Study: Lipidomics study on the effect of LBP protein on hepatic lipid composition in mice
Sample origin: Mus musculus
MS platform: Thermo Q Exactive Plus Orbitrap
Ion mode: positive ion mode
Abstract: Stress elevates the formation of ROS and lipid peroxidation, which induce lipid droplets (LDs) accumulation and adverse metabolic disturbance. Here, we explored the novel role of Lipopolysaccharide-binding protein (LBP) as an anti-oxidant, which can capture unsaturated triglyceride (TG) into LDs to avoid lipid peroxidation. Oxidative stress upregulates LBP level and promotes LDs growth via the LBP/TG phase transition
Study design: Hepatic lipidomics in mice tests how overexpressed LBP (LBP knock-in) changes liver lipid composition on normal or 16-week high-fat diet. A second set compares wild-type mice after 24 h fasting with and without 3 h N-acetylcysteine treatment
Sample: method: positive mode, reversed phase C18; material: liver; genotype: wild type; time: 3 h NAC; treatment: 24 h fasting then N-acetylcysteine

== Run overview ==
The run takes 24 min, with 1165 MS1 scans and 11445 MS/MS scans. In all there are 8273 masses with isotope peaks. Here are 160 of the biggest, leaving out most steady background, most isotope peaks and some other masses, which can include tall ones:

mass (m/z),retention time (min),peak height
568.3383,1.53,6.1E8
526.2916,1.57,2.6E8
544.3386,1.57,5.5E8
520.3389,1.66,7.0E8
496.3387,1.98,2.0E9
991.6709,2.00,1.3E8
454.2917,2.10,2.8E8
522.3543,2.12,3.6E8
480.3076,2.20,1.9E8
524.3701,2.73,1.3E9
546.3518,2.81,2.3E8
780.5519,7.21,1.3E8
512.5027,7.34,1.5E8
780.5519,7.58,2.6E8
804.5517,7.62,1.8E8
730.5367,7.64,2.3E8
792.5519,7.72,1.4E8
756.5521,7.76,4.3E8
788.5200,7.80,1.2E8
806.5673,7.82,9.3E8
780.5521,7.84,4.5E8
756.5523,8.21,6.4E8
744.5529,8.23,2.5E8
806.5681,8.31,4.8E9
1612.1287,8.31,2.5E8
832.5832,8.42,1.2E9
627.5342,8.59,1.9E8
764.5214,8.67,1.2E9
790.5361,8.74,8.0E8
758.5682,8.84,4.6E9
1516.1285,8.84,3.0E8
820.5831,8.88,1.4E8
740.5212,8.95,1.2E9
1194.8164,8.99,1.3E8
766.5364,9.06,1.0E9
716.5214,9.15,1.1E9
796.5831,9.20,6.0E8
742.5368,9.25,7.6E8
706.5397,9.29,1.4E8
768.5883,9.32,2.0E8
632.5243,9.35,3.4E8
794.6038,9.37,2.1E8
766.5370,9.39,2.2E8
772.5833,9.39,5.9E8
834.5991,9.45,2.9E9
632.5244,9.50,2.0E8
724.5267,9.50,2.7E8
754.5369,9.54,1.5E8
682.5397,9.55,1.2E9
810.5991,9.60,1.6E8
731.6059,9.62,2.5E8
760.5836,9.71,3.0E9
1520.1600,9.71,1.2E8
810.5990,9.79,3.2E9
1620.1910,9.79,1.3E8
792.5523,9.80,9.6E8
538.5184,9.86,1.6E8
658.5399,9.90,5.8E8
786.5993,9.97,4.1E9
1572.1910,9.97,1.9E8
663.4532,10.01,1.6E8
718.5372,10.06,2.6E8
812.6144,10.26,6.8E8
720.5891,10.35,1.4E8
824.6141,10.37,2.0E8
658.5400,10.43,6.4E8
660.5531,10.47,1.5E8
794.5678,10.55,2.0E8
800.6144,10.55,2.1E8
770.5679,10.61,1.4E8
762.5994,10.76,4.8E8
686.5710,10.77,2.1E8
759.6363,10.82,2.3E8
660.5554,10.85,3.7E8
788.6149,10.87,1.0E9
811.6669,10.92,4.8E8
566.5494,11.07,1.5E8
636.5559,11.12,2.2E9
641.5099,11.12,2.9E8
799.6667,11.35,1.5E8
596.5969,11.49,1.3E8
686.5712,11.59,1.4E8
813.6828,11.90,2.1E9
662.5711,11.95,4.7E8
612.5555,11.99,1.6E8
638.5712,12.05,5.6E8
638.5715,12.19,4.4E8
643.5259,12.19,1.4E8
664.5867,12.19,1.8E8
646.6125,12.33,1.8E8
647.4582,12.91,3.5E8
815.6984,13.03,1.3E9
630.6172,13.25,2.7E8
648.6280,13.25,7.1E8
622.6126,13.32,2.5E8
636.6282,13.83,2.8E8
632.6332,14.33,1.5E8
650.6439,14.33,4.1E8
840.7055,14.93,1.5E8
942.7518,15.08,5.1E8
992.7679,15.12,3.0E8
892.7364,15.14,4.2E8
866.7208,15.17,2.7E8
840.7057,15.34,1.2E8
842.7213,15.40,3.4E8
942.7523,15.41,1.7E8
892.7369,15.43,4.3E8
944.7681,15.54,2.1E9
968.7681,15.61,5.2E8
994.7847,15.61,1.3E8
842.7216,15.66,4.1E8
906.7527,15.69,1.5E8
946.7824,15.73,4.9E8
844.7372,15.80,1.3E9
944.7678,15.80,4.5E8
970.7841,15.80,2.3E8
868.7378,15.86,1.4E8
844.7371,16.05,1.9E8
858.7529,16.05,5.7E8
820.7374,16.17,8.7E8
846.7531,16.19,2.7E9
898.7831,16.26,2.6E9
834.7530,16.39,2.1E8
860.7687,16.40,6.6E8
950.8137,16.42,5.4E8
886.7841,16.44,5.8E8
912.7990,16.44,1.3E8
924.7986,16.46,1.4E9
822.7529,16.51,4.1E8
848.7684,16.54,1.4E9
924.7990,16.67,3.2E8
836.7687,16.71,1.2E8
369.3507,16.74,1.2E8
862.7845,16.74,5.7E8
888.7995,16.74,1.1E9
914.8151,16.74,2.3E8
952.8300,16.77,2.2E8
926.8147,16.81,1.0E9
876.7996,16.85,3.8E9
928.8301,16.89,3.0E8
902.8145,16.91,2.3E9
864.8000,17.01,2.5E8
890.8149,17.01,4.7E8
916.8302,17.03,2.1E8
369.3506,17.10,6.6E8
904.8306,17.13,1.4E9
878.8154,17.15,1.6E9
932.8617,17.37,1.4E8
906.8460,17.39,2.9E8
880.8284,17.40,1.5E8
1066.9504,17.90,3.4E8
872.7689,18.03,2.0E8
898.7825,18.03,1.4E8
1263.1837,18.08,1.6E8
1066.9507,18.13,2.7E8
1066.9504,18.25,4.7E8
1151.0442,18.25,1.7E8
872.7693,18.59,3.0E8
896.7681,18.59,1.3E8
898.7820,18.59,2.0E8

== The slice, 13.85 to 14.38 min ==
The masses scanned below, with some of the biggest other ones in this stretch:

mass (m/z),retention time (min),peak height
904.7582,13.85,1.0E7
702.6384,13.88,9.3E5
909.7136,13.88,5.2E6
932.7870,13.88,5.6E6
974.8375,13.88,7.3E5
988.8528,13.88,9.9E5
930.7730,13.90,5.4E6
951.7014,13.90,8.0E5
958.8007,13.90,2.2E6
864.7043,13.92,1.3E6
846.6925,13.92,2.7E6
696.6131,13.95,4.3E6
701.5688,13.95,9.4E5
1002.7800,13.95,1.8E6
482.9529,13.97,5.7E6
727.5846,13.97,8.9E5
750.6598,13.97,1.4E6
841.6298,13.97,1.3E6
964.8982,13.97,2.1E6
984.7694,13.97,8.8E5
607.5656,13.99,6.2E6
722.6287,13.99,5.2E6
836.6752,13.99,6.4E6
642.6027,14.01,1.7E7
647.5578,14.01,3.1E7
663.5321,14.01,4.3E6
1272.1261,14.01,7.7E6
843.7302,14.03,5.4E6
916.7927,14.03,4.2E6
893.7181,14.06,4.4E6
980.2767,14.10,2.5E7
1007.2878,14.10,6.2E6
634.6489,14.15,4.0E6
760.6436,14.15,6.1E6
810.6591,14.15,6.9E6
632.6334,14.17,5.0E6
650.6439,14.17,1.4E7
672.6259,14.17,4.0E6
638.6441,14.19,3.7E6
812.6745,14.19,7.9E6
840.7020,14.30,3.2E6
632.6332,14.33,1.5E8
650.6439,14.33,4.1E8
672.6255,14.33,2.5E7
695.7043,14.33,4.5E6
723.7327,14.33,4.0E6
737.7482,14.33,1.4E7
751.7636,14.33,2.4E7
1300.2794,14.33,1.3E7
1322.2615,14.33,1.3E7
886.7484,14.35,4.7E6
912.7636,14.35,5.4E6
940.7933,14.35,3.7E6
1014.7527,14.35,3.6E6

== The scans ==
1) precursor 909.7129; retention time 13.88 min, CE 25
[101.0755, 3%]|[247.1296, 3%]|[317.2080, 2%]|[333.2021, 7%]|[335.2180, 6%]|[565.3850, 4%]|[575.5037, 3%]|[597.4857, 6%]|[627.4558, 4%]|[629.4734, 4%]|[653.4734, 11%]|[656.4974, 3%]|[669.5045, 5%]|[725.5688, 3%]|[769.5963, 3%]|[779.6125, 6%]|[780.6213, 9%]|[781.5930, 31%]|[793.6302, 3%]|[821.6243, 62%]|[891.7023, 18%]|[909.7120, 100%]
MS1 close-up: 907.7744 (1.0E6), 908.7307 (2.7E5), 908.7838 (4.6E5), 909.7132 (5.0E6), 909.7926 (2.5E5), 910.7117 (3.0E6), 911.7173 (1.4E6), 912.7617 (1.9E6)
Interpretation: Tentative composition C55H98NaO8+. This ion alone may not settle the call.

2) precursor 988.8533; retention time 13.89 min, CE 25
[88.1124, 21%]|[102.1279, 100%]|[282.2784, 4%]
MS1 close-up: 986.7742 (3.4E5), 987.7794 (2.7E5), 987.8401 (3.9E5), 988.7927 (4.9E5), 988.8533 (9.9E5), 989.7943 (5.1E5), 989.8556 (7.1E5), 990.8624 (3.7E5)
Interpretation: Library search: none. Formula: undetermined. Small ions: 102.1279 C6H16N+, 88.1124 C5H14N+.

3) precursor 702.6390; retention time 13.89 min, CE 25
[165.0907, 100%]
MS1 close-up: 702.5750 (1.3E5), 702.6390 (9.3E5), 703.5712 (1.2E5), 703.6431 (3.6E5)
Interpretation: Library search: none. Ranked ion formulas (unconfirmed): C45H84NO4+ 0.89. If right, neutral C45H80O4, [M+NH4]+.

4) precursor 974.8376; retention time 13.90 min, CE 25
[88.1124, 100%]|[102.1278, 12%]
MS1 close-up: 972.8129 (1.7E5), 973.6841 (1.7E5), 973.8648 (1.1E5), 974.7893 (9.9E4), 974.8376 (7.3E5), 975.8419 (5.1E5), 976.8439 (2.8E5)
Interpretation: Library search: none. Formula: undetermined. Small ions: 102.1278 C6H16N+, 88.1124 C5H14N+.

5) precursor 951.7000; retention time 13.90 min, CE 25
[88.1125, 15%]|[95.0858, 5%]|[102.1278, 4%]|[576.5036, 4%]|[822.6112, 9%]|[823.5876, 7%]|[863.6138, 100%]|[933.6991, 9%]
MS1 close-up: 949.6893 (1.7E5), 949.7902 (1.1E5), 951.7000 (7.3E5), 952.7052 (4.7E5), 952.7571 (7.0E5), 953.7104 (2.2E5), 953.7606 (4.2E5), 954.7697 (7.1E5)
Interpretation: Tentative composition C57H100KO8+. This ion alone may not settle the call.

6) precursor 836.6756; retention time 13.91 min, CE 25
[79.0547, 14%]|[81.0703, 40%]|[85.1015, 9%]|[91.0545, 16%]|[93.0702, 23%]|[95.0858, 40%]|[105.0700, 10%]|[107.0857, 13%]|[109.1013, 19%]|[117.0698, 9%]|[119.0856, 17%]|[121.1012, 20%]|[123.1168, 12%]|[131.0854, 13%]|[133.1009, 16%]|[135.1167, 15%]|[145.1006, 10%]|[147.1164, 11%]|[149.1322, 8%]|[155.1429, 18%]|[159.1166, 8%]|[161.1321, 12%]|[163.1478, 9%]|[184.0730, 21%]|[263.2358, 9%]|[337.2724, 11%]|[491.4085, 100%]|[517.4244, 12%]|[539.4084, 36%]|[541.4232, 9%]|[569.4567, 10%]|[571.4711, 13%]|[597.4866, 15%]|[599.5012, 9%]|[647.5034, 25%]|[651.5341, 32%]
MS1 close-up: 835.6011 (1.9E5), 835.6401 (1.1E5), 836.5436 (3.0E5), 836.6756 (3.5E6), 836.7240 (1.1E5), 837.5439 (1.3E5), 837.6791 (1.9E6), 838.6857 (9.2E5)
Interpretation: Level 3: TG 50:8 | C53H86O6 | [M+NH4]+.
Assigned peaks:
- 79.0547: C6H7+
- 81.0703: C6H9+
- 85.1015: C6H13+
- 91.0545: C7H7+
- 93.0702: C7H9+
- 95.0858: C7H11+
- 105.0700: C8H9+
- 107.0857: C8H11+
- 109.1013: C8H13+
- 117.0698: C9H9+
- 119.0856: C9H11+
- 121.1012: C9H13+
- 123.1168: C9H15+
- 131.0854: C10H11+
- 133.1009: C10H13+
- 135.1167: C10H15+
- 145.1006: C11H13+
- 147.1164: C11H15+
- 149.1322: C11H17+
- 155.1429: C10H19O+
- 159.1166: C12H15+
- 161.1321: C12H17+
- 163.1478: C12H19+
- 491.4085: C31H55O4+
- 517.4244: C33H57O4+
- 539.4084: C35H55O4+
- 569.4567: C37H61O4+
- 571.4711: C37H63O4+
- 597.4866: C39H65O4+
- 647.5034: C43H67O4+
- 651.5341: C43H71O4+

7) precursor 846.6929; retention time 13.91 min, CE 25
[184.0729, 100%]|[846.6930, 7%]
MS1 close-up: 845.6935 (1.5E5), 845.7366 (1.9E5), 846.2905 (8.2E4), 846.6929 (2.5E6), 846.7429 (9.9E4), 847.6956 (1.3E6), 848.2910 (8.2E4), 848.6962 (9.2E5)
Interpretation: C48H97NO8P+; most likely C48H96NO8P as [M+H]+. No structure assigned. (p = 1.00). Class: Glycerophospholipids.
Assigned peaks:
- 184.0729: C5H15NO4P+
- 846.6930: C48H97NO8P+ precursor

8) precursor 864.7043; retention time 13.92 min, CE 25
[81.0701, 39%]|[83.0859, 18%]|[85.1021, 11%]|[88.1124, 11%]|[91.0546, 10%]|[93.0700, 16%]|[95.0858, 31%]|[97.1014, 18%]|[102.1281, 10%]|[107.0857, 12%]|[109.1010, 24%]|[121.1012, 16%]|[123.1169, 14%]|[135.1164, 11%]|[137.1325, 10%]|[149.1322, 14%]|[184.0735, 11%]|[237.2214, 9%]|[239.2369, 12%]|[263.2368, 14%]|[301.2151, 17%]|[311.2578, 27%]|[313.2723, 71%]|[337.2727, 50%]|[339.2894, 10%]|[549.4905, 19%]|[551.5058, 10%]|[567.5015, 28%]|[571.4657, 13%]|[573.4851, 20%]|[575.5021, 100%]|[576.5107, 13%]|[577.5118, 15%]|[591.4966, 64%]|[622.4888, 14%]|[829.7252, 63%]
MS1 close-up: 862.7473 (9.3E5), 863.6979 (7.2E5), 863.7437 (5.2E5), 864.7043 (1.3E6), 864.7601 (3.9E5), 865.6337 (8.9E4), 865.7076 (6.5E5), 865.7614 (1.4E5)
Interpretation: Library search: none. Formula: undetermined. Small ions: 149.1322 C11H17+, 137.1325 C10H17+, 135.1164 C10H15+, 123.1169 C9H15+, 121.1012 C9H13+, 109.1010 C8H13+, 107.0857 C8H11+, 102.1281 C6H16N+, 97.1014 C7H13+, 95.0858 C7H11+, 93.0700 C7H9+, 91.0546 C7H7+, 88.1124 C5H14N+, 85.1021 C6H13+, 83.0859 C6H11+, 81.0701 C6H9+.

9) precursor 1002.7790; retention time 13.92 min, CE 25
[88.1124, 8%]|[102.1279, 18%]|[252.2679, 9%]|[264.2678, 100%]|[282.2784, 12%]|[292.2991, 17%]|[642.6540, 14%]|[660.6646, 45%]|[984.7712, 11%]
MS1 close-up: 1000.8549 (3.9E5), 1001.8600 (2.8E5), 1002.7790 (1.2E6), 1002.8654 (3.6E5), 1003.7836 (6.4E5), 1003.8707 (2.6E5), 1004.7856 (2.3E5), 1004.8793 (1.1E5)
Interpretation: Ion formula C56H108NO13+; adduct and structure open.

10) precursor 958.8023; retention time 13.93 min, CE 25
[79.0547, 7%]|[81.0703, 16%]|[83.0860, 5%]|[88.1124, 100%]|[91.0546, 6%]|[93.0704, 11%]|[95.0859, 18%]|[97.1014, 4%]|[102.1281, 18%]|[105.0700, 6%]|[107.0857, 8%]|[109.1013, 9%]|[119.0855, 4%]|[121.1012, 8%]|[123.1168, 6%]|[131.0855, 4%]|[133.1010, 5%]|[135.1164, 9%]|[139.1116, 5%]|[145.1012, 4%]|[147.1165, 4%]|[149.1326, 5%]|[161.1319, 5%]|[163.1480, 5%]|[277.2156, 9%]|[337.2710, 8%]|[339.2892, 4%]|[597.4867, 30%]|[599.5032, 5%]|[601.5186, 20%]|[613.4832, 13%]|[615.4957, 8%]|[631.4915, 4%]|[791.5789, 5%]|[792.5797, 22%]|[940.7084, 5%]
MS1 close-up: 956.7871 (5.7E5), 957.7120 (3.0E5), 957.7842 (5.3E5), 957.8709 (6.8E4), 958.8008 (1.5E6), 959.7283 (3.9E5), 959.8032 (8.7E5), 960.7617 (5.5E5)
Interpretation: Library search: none. Formula: undetermined. Small ions: 149.1326 C11H17+, 135.1164 C10H15+, 133.1010 C10H13+, 123.1168 C9H15+, 121.1012 C9H13+, 109.1013 C8H13+, 107.0857 C8H11+, 105.0700 C8H9+, 102.1281 C6H16N+, 95.0859 C7H11+, 93.0704 C7H9+, 91.0546 C7H7+, 88.1124 C5H14N+, 83.0860 C6H11+, 81.0703 C6H9+, 79.0547 C6H7+.

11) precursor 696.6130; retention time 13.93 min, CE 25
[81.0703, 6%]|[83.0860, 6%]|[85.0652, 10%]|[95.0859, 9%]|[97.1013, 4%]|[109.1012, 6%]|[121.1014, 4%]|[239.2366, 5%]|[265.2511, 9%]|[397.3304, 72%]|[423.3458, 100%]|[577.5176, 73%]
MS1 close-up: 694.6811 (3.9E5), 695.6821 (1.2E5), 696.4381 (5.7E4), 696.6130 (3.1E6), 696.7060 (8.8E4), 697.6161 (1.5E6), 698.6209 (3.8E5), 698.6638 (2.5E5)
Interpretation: Ion formula C42H82NO6+; adduct and structure open. (p = 0.98). Class: Glycerolipids.
Assigned peaks:
- 81.0703: C6H9+
- 83.0860: C6H11+
- 85.0652: C5H9O+
- 95.0859: C7H11+
- 97.1013: C7H13+
- 109.1012: C8H13+
- 121.1014: C9H13+
- 239.2366: C16H31O+
- 397.3304: C24H45O4+
- 577.5176: C37H69O4+

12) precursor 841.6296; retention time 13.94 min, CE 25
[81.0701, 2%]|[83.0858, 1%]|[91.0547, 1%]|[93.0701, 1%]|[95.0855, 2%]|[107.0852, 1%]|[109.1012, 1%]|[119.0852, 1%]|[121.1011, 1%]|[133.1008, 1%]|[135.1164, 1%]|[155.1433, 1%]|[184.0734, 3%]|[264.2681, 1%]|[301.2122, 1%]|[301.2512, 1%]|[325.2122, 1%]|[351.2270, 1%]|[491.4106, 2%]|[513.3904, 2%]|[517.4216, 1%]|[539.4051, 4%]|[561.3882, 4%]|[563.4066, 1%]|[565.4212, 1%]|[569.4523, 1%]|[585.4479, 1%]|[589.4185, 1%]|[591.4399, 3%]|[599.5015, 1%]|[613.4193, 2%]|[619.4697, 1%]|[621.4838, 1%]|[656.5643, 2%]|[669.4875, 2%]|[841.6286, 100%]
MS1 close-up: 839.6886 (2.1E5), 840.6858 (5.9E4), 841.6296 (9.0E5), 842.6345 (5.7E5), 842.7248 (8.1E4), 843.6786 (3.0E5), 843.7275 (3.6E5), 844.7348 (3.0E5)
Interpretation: Appears at about the same time as scan 6, and together they fit one molecule, C53H86O6, as [M+NH4]+ there and [M+Na]+ here. Going by this scan only: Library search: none. Formula: undetermined. Small ions: 155.1433 C10H19O+, 135.1164 C10H15+, 133.1008 C10H13+, 121.1011 C9H13+, 119.0852 C9H11+, 109.1012 C8H13+, 107.0852 C8H11+, 95.0855 C7H11+, 93.0701 C7H9+, 91.0547 C7H7+, 83.0858 C6H11+, 81.0701 C6H9+. Commonly read as 91.0547 (benzyl or tropylium), though other structures fit.

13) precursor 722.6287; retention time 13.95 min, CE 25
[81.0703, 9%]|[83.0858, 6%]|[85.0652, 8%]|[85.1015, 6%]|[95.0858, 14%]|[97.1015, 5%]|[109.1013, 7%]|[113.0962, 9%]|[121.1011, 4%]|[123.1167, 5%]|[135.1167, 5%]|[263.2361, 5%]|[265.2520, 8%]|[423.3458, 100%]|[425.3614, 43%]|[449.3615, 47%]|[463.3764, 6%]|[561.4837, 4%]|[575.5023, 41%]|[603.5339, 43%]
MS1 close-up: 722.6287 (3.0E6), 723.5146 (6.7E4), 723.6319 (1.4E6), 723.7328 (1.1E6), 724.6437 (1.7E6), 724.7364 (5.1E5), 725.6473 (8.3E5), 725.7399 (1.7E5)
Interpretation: [M+NH4]+ of TG 41:2, C44H80O6 (rule-based lipid annotation).
Assigned peaks:
- 81.0703: C6H9+
- 83.0858: C6H11+
- 85.0652: C5H9O+
- 85.1015: C6H13+
- 95.0858: C7H11+
- 97.1015: C7H13+
- 109.1013: C8H13+
- 113.0962: C7H13O+
- 121.1011: C9H13+
- 123.1167: C9H15+
- 135.1167: C10H15+
- 265.2520: C18H33O+
- 449.3615: C28H49O4+
- 575.5023: C37H67O4+
- 603.5339: C39H71O4+

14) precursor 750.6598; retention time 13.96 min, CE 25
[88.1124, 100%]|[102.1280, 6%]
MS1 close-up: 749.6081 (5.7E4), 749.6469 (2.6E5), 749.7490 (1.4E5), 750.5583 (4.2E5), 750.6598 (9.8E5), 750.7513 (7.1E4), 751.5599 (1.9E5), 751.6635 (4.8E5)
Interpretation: Tentative composition C46H88NO6+. (p = 0.85) Class: Glycerolipids.

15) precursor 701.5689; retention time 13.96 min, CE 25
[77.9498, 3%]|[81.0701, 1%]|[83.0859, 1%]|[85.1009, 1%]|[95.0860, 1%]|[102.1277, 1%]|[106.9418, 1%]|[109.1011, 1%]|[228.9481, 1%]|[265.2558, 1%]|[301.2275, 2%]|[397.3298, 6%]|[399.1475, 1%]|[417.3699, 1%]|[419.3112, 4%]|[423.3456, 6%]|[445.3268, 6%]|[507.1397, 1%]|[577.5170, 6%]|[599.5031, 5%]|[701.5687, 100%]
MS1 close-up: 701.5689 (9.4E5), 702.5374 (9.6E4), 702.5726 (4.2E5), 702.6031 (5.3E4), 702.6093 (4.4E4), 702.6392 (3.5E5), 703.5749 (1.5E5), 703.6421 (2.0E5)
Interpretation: Tentative composition C42H78NaO6+.
Assigned peaks:
- 81.0701: C6H9+
- 83.0859: C6H11+
- 85.1009: C6H13+
- 95.0860: C7H11+
- 109.1011: C8H13+
- 397.3298: C22H46NaO4+
- 417.3699: C26H50NaO2+
- 423.3456: C24H48NaO4+
- 577.5170: C35H70NaO4+
- 701.5687: C42H78NaO6+ precursor

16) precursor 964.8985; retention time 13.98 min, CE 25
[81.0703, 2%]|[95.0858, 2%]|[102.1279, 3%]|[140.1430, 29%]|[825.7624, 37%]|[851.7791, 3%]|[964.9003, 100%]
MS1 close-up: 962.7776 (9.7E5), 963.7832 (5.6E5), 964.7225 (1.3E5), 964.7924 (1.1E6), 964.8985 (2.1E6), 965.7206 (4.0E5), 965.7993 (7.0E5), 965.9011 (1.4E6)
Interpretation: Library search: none. Formula: undetermined. Small ions: 140.1430 C9H18N+, 102.1279 C6H16N+.

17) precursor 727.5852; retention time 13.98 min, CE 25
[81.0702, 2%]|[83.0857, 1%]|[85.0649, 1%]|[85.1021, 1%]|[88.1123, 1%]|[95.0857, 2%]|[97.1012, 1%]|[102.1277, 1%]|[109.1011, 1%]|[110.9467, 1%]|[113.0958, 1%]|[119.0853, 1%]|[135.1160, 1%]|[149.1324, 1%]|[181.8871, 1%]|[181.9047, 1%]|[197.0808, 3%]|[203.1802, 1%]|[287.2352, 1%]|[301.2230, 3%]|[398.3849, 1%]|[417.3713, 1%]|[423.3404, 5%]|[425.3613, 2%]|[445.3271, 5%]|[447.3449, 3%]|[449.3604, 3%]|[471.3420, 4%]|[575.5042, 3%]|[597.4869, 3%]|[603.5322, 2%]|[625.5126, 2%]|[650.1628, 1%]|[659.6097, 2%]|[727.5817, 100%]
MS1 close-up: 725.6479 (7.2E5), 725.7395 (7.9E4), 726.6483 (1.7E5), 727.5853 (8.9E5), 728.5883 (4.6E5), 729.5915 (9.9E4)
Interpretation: Appears at about the same time as scan 13, and together they fit one molecule, C44H80O6, as [M+NH4]+ there and [M+Na]+ here. Going by this scan only: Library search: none. Formula: undetermined. Small ions: 149.1324 C11H17+, 119.0853 C9H11+, 109.1011 C8H13+, 102.1277 C6H16N+, 97.1012 C7H13+, 95.0857 C7H11+, 88.1123 C5H14N+, 85.1021 C6H13+, 85.0649 C5H9O+, 83.0857 C6H11+, 81.0702 C6H9+.

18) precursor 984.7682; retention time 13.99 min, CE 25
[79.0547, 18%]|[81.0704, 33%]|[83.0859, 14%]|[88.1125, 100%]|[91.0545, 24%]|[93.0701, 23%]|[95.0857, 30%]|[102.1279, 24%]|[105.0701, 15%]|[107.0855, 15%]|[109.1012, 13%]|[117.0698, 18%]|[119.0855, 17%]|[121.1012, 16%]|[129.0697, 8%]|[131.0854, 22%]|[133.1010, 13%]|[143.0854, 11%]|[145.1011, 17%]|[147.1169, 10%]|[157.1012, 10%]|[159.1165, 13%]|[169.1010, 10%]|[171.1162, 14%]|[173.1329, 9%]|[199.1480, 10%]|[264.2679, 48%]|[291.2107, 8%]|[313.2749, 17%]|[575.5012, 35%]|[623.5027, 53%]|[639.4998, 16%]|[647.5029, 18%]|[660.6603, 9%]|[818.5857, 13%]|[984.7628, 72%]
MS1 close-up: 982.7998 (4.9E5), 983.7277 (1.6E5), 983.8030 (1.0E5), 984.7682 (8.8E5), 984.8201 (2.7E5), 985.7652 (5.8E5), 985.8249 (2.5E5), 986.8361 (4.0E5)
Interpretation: Appears at about the same time as scan 9, whose fragments include this mass, so it may be a piece broken off in the ion source. Without that clue: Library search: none. Formula: undetermined. Small ions: 173.1329 C13H17+, 169.1010 C13H13+, 159.1165 C12H15+, 157.1012 C12H13+, 147.1169 C11H15+, 145.1011 C11H13+, 143.0854 C11H11+, 133.1010 C10H13+, 131.0854 C10H11+, 129.0697 C10H9+, 121.1012 C9H13+, 119.0855 C9H11+, 117.0698 C9H9+, 109.1012 C8H13+, 107.0855 C8H11+, 105.0701 C8H9+, 102.1279 C6H16N+, 95.0857 C7H11+, 93.0701 C7H9+, 91.0545 C7H7+, 88.1125 C5H14N+, 83.0859 C6H11+, 81.0704 C6H9+, 79.0547 C6H7+. Commonly read as 91.0545 (benzyl or tropylium), though other structures fit.

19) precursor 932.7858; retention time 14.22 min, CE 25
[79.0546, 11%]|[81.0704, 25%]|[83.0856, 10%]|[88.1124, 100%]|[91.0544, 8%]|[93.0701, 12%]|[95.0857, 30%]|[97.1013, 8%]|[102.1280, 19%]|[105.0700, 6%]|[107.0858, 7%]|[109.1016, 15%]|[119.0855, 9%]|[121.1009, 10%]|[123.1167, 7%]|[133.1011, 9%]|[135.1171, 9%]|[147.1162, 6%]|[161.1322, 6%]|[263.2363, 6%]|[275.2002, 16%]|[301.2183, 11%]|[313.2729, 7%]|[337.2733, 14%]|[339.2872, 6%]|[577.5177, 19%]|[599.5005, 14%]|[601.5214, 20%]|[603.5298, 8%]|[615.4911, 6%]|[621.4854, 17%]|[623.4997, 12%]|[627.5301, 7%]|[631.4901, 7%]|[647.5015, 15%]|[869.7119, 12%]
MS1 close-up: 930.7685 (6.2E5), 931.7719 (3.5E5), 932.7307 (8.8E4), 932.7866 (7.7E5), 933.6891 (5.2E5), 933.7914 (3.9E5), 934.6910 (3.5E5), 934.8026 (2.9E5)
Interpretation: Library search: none. Formula: undetermined. Small ions: 161.1322 C12H17+, 135.1171 C10H15+, 133.1011 C10H13+, 123.1167 C9H15+, 121.1009 C9H13+, 119.0855 C9H11+, 109.1016 C8H13+, 107.0858 C8H11+, 105.0700 C8H9+, 102.1280 C6H16N+, 97.1013 C7H13+, 95.0857 C7H11+, 93.0701 C7H9+, 91.0544 C7H7+, 88.1124 C5H14N+, 83.0856 C6H11+, 81.0704 C6H9+, 79.0546 C6H7+.

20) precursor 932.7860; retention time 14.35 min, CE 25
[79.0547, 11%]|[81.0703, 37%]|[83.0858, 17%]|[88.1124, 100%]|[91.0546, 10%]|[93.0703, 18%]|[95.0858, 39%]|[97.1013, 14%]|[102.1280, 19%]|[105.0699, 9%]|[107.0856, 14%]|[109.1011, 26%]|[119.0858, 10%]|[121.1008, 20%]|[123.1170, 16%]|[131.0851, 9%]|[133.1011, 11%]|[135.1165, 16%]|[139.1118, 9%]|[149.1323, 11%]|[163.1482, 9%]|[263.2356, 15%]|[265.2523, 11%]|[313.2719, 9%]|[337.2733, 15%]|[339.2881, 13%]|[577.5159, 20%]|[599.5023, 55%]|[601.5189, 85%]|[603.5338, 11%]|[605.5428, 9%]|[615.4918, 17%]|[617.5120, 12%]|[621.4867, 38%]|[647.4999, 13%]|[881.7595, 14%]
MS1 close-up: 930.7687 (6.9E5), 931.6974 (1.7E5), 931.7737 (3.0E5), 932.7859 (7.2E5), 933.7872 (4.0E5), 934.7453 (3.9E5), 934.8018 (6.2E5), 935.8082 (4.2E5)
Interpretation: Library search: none. Formula: undetermined. Small ions: 163.1482 C12H19+, 149.1323 C11H17+, 135.1165 C10H15+, 133.1011 C10H13+, 131.0851 C10H11+, 123.1170 C9H15+, 121.1008 C9H13+, 119.0858 C9H11+, 109.1011 C8H13+, 107.0856 C8H11+, 105.0699 C8H9+, 102.1280 C6H16N+, 97.1013 C7H13+, 95.0858 C7H11+, 93.0703 C7H9+, 91.0546 C7H7+, 88.1124 C5H14N+, 83.0858 C6H11+, 81.0703 C6H9+, 79.0547 C6H7+.

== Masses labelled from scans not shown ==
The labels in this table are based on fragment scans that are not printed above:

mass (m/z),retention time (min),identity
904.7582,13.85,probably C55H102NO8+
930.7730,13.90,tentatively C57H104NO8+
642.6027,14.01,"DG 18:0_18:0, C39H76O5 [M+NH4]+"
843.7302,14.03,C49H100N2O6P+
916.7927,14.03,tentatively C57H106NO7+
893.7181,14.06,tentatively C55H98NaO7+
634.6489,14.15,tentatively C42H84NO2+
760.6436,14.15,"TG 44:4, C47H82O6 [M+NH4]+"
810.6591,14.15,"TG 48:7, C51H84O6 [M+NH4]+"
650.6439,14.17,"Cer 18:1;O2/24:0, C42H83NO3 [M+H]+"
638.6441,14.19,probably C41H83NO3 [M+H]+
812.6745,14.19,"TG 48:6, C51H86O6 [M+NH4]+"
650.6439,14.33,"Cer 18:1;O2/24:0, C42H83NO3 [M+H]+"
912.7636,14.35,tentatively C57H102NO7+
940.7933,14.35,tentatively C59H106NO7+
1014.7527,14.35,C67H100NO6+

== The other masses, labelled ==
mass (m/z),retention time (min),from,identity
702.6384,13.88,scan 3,unassigned
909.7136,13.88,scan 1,tentatively C55H98NaO8+
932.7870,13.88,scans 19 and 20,unassigned
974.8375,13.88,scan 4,unassigned
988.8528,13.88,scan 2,unassigned
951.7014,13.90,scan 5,tentatively C57H100KO8+
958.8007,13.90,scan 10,unassigned
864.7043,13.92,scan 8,unassigned
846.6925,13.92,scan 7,probably C48H96NO8P [M+H]+
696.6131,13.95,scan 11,C42H82NO6+
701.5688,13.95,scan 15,tentatively C42H78NaO6+
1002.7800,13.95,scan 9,probably C56H108NO13+
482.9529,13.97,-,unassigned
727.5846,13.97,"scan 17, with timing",probably [M+Na]+ of the molecule that gives 722.6287 (TG 41:2)
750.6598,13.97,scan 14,tentatively C46H88NO6+
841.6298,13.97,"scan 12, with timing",probably [M+Na]+ of the molecule that gives 836.6752 (TG 50:8)
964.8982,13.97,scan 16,unassigned
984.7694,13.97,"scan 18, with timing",probably an in-source fragment of the molecule that gives 1002.7800 (C56H108NO13+)
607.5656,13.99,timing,probably [M+H-H2O]+ of the molecule that gives 642.6027 (DG 18:0_18:0)
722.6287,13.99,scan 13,"TG 41:2, C44H80O6 [M+NH4]+"
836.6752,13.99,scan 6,"TG 50:8, C53H86O6 [M+NH4]+"
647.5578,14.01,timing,probably [M+Na]+ of the molecule that gives 642.6027 (DG 18:0_18:0)
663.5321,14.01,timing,probably [M+K]+ of the molecule that gives 642.6027 (DG 18:0_18:0)
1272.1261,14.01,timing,probably [2M+Na]+ of the molecule that gives 642.6027 (DG 18:0_18:0)
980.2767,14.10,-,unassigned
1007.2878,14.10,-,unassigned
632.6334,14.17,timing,probably [M+H-H2O]+ of the molecule that gives 650.6439 (Cer 18:1;O2/24:0)
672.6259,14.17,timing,probably [M+Na]+ of the molecule that gives 650.6439 (Cer 18:1;O2/24:0)
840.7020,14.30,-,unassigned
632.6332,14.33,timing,probably [M+H-H2O]+ of the molecule that gives 650.6439 (Cer 18:1;O2/24:0)
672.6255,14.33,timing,probably [M+Na]+ of the molecule that gives 650.6439 (Cer 18:1;O2/24:0)
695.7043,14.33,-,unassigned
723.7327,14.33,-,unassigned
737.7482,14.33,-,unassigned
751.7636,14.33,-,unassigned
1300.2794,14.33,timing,probably [2M+H]+ of the molecule that gives 650.6439 (Cer 18:1;O2/24:0)
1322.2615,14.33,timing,probably [2M+Na]+ of the molecule that gives 650.6439 (Cer 18:1;O2/24:0)
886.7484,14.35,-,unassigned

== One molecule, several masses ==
- At 13.99 min, 2 masses probably come from one molecule, TG 50:8 (C53H86O6): 836.6752 [M+NH4]+ and 841.6298 [M+Na]+.
- At 13.99 min, 2 masses probably come from one molecule, TG 41:2 (C44H80O6): 722.6287 [M+NH4]+ and 727.5846 [M+Na]+.
- At 14.01 min, 5 masses probably come from one molecule, DG 18:0_18:0 (C39H76O5): 642.6027 [M+NH4]+, 647.5578 [M+Na]+, 663.5321 [M+K]+, 607.5656 [M+H-H2O]+ and 1272.1261 [2M+Na]+.
- At 14.17 min, 3 masses probably come from one molecule, Cer 18:1;O2/24:0 (C42H83NO3): 650.6439 [M+H]+, 672.6259 [M+Na]+ and 632.6334 [M+H-H2O]+.
- At 14.33 min, 5 masses probably come from one molecule, Cer 18:1;O2/24:0 (C42H83NO3): 650.6439 [M+H]+, 672.6255 [M+Na]+, 632.6332 [M+H-H2O]+, 1300.2794 [2M+H]+ and 1322.2615 [2M+Na]+.